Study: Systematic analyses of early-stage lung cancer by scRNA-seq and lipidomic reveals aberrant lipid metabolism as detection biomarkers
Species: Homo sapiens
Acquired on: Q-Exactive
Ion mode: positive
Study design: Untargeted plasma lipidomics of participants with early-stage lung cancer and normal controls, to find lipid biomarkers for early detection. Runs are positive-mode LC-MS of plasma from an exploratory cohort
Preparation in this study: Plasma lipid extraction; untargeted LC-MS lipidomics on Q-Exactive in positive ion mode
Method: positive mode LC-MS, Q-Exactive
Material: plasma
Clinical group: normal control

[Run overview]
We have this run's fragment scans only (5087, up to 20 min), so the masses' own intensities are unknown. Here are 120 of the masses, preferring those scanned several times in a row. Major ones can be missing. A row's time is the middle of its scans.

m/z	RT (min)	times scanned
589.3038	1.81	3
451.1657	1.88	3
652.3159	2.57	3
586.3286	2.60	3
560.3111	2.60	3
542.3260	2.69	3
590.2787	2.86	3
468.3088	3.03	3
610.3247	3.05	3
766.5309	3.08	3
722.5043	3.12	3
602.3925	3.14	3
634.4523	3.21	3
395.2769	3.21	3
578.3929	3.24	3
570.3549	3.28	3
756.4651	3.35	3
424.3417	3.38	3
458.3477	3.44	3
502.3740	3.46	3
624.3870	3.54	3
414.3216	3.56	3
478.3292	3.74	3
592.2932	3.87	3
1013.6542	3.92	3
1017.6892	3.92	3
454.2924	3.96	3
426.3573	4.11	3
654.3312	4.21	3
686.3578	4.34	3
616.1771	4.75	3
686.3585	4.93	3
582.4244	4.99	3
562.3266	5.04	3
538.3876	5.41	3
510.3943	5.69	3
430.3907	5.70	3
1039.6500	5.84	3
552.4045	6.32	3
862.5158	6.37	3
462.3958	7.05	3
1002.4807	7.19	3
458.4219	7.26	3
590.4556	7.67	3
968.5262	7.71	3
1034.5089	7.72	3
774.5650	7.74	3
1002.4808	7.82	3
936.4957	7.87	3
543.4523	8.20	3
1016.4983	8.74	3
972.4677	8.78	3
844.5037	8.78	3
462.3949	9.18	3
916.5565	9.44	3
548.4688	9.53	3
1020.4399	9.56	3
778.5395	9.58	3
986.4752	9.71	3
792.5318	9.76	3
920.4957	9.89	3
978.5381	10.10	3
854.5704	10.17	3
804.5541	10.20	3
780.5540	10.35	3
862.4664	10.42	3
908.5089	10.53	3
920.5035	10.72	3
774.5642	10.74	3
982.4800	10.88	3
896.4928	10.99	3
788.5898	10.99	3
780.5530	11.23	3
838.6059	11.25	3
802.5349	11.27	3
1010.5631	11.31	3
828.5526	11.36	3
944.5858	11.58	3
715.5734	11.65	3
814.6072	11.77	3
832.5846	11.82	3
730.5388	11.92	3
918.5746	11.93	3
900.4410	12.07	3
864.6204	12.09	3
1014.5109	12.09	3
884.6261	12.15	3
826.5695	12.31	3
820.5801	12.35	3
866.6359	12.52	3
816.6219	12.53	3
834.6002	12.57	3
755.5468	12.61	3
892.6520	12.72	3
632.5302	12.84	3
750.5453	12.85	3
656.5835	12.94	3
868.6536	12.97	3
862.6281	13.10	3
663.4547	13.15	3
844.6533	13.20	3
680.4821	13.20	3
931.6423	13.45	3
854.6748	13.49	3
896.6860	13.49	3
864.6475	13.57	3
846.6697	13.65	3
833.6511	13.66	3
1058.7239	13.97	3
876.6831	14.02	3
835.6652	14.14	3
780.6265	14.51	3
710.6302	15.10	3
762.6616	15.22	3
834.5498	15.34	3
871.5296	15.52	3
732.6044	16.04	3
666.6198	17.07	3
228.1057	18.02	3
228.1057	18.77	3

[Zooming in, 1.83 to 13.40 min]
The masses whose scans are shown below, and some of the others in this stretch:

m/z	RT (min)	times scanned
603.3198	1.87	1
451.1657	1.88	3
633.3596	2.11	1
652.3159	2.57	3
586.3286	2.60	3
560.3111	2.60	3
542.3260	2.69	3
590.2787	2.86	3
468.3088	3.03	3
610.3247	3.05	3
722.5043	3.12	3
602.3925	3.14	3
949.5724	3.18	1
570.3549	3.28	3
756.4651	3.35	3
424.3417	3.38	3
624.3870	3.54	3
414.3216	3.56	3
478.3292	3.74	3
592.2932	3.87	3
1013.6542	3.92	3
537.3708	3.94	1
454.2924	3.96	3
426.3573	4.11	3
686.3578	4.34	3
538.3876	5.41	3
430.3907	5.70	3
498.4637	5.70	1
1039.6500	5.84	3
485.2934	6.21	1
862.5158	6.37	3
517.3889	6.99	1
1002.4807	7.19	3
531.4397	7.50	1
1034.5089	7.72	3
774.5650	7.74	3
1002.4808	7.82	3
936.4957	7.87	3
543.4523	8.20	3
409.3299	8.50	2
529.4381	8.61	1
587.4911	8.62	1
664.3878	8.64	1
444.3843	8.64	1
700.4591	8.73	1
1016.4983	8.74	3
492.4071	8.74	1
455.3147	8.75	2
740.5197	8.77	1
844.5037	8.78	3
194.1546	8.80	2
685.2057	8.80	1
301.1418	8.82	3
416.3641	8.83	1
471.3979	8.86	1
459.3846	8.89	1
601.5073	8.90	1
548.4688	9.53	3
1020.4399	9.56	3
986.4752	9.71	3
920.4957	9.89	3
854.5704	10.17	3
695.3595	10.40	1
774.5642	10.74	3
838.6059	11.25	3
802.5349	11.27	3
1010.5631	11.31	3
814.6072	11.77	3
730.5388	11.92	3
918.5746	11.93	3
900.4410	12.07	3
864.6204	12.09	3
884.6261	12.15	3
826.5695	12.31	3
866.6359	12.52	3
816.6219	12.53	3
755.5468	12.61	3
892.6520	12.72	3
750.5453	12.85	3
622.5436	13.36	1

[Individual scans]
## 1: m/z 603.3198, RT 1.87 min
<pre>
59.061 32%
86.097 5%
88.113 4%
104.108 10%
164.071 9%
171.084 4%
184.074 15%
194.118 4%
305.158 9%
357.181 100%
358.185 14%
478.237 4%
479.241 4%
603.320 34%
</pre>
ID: Tentative composition C34H43N4O6+.
Assigned peaks:
  59.061 C2H7N2+
  86.097 C5H12N+
  104.108 C5H14NO+
  164.071 C9H10NO2+
  603.320 precursor
Ranked candidates for C34H42N4O6 [M+H]+:
  CC(C)COc1ccc(CC(NC(=O)C(CC(C)C)NC(=O)Cc2ccc(NC(=O)Nc3ccccc3)cc2)C(=O)O)cc1: 7%
  C=CC1=C(C)C(Cc2[nH]c(C=C3N=C(CC4NC(=O)C(C)C4=CC)C(C)=C3CCC(=O)O)c(CCC(=O)OC)c2C)NC1=O: 5%
  C=CC1=C(C)C(=O)NC1CC1=NC(=Cc2[nH]c(CC3NC(=O)C(CC)=C3C)c(C)c2CCC(=O)O)C(CCCC(=O)O)=C1C (in silico): 3%
  not listed: 85%

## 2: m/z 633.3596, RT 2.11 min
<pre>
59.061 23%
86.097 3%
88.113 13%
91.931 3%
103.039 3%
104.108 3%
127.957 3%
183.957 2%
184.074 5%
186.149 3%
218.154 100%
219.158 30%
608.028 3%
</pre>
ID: Low-mass fragments fit 88.113 C5H14N+, 59.061 C2H7N2+.

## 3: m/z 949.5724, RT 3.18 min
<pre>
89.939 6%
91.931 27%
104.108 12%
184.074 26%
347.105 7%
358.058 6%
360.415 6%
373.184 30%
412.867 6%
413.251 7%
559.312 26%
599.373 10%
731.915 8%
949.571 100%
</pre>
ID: Low-mass fragments fit 104.108 C5H14NO+. Possible markers: 104.108 (choline).

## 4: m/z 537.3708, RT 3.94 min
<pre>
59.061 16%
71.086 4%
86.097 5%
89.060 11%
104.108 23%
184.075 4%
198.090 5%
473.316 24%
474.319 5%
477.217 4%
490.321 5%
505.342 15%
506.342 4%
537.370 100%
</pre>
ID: Low-mass fragments fit 104.108 C5H14NO+, 89.060 C4H9O2+, 86.097 C5H12N+, 71.086 C5H11+, 59.061 C2H7N2+. Possible markers: 104.108 (choline), 89.060 (polyethylene glycol unit).

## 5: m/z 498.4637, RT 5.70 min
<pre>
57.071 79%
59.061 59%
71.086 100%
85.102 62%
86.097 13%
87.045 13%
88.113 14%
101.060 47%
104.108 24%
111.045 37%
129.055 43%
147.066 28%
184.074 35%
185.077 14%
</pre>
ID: Candidate ion formulas, none certain: C29H60N3O3+, score 0.24. Low-mass fragments fit 104.108 C5H14NO+, 88.113 C5H14N+, 87.045 C4H7O2+, 86.097 C5H12N+, 85.102 C6H13+, 71.086 C5H11+, 59.061 C2H7N2+, 57.071 C4H9+. Possible markers: 104.108 (choline).

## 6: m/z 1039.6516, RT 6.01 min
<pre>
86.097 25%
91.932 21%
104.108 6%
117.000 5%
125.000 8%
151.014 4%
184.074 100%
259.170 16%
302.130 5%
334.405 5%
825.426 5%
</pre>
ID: Low-mass fragments fit 104.108 C5H14NO+, 86.097 C5H12N+.

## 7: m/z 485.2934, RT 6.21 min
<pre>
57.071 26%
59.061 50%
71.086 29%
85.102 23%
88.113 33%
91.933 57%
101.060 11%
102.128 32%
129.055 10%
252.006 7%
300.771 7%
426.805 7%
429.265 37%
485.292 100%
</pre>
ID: Low-mass fragments fit 102.128 C6H16N+, 88.113 C5H14N+, 85.102 C6H13+, 71.086 C5H11+, 59.061 C2H7N2+, 57.071 C4H9+.

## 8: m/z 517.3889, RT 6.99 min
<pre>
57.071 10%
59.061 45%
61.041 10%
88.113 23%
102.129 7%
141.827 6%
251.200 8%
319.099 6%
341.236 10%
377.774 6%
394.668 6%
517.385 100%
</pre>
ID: Low-mass fragments fit 102.129 C6H16N+, 88.113 C5H14N+, 59.061 C2H7N2+, 57.071 C4H9+.

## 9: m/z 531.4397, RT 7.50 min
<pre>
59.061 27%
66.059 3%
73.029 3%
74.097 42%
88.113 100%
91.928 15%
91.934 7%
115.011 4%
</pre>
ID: Candidate ion formulas, none certain: C29H59N2O6+, score 0.17. Low-mass fragments fit 88.113 C5H14N+, 74.097 C4H12N+, 59.061 C2H7N2+.

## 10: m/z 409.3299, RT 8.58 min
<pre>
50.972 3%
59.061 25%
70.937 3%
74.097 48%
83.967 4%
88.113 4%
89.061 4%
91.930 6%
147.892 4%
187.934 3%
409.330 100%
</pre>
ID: Candidate ion formulas, none certain: C21H41N6O2+, score 0.11. Low-mass fragments fit 89.061 C4H9O2+, 88.113 C5H14N+, 74.097 C4H12N+, 59.061 C2H7N2+.

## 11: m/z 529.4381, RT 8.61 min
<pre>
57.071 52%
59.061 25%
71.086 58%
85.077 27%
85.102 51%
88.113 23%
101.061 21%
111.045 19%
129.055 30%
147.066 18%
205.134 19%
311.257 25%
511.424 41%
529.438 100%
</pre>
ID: Low-mass fragments fit 88.113 C5H14N+, 85.102 C6H13+, 85.077 C4H9N2+, 71.086 C5H11+, 59.061 C2H7N2+, 57.071 C4H9+.

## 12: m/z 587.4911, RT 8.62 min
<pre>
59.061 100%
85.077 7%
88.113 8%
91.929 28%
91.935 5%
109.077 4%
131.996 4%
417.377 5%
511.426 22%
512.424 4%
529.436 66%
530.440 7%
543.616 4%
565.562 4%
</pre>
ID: Low-mass fragments fit 88.113 C5H14N+, 85.077 C4H9N2+, 59.061 C2H7N2+.

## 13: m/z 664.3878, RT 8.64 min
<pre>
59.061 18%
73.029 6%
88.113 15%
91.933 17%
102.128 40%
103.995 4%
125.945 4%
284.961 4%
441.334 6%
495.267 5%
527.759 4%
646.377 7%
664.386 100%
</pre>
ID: Low-mass fragments fit 102.128 C6H16N+, 88.113 C5H14N+, 73.029 C3H5O2+, 59.061 C2H7N2+.

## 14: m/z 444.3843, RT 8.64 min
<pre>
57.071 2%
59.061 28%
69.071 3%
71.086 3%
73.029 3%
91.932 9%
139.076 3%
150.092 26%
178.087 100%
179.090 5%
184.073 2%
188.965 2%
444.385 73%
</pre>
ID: Candidate ion formulas, none certain: C29H50NO2+, score 0.82. If right, neutral C29H49NO2, [M+H]+. If C29H50NO2+: assigned product ions: 178.087 C10H12NO2+, 150.092 C9H12NO+.

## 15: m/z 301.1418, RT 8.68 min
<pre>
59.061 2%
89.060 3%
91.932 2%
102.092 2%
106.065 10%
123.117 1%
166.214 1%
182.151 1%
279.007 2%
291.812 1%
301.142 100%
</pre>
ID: Low-mass fragments fit 106.065 C7H8N+, 89.060 C4H9O2+, 59.061 C2H7N2+. Possible markers: 89.060 (polyethylene glycol unit).

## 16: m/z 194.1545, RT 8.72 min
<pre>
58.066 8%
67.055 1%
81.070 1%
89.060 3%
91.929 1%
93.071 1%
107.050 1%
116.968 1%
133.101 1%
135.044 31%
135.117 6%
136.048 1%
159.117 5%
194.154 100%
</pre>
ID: Likely formula C12H19NO ([M+H]+, ion C12H20NO+).

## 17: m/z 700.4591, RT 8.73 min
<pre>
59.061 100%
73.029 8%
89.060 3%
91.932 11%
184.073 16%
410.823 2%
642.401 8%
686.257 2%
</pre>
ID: Low-mass fragments fit 73.029 C3H5O2+, 59.061 C2H7N2+.

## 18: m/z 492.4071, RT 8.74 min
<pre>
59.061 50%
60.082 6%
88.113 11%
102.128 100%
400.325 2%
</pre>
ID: Tentative composition C30H54NO4+.
Assigned peaks:
  60.082 C3H10N+
  88.113 C5H14N+
  102.128 C6H16N+

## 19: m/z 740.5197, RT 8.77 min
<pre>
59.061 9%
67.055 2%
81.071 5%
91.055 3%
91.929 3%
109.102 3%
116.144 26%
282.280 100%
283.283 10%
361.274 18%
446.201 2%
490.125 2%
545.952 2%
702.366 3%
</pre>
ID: Tentatively CCC=CCC=CCC=CCC=CCCCCCCC(=O)OCC(O)COP(=O)(O)OCCNC(=O)CCCCCCCCCCCCCCC or a related isomer (C41H74NO8P, [M+H]+).
Assigned peaks:
  81.071 C6H9+
  116.144 C7H18N+
  282.280 C18H36NO+
  361.274 C23H37O3+

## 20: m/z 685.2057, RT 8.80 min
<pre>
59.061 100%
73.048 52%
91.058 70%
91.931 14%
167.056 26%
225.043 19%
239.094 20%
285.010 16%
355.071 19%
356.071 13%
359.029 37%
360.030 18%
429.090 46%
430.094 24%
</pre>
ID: Reads as siloxane background ion.

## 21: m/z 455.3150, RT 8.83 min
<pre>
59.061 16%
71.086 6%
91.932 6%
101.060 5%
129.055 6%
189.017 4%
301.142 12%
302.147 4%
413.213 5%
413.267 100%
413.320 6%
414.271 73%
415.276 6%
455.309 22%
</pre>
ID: Tentative composition C27H44NaO4+.
Assigned peaks:
  71.086 C5H11+
  101.060 C5H9O2+
  129.055 C6H9O3+
  301.142 C16H22NaO4+
  413.267 C24H38NaO4+ loss of C3H6
Ranked candidates for C27H44O4 [M+Na]+:
  1-O-hexadecyl 2-O-propan-2-yl benzene-1,2-dicarboxylate, CCCCCCCCCCCCCCCCOC(=O)c1ccccc1C(=O)OC(C)C: 29%
  not listed: 71%

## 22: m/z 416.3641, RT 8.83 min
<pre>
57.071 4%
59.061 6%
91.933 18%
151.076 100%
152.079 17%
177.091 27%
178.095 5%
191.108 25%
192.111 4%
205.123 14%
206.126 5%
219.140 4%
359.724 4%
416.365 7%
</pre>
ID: Candidate ion formulas, none certain: C26H46N3O+, score 0.53. If right, neutral C26H45N3O, [M+H]+. Low-mass fragments fit 59.061 C2H7N2+.

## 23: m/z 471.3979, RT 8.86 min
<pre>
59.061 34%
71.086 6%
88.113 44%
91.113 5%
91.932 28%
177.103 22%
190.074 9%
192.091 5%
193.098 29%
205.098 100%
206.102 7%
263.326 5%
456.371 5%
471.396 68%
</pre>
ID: Low-mass fragments fit 88.113 C5H14N+, 71.086 C5H11+, 59.061 C2H7N2+.

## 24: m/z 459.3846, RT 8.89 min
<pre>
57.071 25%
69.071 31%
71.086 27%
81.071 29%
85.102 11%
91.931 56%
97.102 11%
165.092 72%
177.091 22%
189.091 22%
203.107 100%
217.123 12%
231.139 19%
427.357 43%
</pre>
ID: Ion formula C30H51O3+; adduct and structure open. A better scan would help confirm this.
Assigned peaks:
  57.071 C4H9+
  69.071 C5H9+
  71.086 C5H11+
  81.071 C6H9+
  85.102 C6H13+
  97.102 C7H13+
  165.092 C10H13O2+
  177.091 C11H13O2+
  189.091 C12H13O2+
  203.107 C13H15O2+
  217.123 C14H17O2+
  231.139 C15H19O2+
  427.357 C29H47O2+ loss of CH4O

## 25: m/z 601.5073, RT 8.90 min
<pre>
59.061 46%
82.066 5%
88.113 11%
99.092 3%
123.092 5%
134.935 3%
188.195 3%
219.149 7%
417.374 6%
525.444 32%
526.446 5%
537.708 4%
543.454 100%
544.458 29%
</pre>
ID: Low-mass fragments fit 123.092 C7H11N2+, 88.113 C5H14N+, 59.061 C2H7N2+.

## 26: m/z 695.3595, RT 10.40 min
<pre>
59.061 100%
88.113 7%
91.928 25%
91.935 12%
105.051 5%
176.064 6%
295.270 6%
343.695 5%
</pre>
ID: Low-mass fragments fit 88.113 C5H14N+, 59.061 C2H7N2+.

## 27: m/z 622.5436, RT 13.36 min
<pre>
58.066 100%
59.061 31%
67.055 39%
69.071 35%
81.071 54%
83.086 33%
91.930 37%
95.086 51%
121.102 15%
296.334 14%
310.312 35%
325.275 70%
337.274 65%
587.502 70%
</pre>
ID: Tentative composition C38H72NO5+.
Assigned peaks:
  67.055 C5H7+
  69.071 C5H9+
  81.071 C6H9+
  83.086 C6H11+
  95.086 C7H11+
  121.102 C9H13+
  296.334 C20H42N+
  310.312 C20H40NO+
  325.275 C20H37O3+
  337.274 C21H37O3+

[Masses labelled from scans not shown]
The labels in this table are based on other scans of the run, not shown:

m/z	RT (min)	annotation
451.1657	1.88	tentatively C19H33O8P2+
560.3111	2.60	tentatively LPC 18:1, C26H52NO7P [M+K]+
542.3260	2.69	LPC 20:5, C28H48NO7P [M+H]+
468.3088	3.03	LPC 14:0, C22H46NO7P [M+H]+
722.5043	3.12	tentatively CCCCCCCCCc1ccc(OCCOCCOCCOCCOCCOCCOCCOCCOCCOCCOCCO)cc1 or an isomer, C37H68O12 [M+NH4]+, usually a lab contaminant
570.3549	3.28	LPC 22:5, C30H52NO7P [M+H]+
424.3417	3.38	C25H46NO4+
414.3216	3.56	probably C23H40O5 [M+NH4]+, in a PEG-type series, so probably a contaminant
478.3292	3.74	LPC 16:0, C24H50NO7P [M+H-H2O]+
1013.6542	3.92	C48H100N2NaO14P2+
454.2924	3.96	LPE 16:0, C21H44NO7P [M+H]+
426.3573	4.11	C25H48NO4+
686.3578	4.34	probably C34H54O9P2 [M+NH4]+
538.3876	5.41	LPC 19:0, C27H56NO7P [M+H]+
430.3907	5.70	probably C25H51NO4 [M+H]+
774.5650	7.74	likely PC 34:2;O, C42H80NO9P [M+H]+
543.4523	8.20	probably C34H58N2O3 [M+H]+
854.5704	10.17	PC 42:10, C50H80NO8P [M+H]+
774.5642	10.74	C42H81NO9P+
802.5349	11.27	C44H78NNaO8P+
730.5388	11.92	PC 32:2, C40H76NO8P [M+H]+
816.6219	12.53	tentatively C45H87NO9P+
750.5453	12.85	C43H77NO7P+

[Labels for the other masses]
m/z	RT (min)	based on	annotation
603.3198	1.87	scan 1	tentatively C34H43N4O6+
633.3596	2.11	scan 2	unlabelled
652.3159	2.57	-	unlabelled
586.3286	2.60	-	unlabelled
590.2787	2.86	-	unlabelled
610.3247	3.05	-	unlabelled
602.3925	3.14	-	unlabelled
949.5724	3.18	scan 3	unlabelled
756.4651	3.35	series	likely a PEG-type polymer or detergent, one of a series 44.026 Da apart in neutral mass
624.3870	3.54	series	likely a PEG-type polymer or detergent, one of a series 44.026 Da apart in neutral mass
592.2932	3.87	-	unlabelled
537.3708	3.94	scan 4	unlabelled
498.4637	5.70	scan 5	unlabelled
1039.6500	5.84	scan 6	unlabelled
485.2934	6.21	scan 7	unlabelled
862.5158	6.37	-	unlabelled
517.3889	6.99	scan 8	unlabelled
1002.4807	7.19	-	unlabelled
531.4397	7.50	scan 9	unlabelled
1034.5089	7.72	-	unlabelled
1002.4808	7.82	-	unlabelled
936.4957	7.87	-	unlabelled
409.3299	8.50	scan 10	unlabelled
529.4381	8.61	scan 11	unlabelled
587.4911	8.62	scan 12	unlabelled
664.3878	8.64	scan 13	unlabelled
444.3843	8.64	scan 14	unlabelled
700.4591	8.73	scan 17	unlabelled
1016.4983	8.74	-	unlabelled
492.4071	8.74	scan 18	tentatively C30H54NO4+
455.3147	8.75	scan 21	tentatively C27H44NaO4+
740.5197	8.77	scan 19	tentatively CCC=CCC=CCC=CCC=CCCCCCCC(=O)OCC(O)COP(=O)(O)OCCNC(=O)CCCCCCCCCCCCCCC or an isomer, C41H74NO8P [M+H]+
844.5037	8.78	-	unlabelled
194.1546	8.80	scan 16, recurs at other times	probably C12H19NO [M+H]+ (perhaps background, or a peak's tail)
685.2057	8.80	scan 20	probably a siloxane background ion
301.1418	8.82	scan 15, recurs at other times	unlabelled (perhaps background, or a peak's tail)
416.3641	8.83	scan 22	unlabelled
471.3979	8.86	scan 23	unlabelled
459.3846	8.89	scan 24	probably C30H51O3+
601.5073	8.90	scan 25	unlabelled
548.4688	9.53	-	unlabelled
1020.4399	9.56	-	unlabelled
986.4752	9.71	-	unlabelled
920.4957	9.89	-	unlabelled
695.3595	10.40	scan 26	unlabelled
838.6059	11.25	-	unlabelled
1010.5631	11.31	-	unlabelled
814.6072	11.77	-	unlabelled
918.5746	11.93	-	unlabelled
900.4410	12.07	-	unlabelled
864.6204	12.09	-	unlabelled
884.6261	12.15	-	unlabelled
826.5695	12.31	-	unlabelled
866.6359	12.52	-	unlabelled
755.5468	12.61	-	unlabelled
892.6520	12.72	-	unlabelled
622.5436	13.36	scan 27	tentatively C38H72NO5+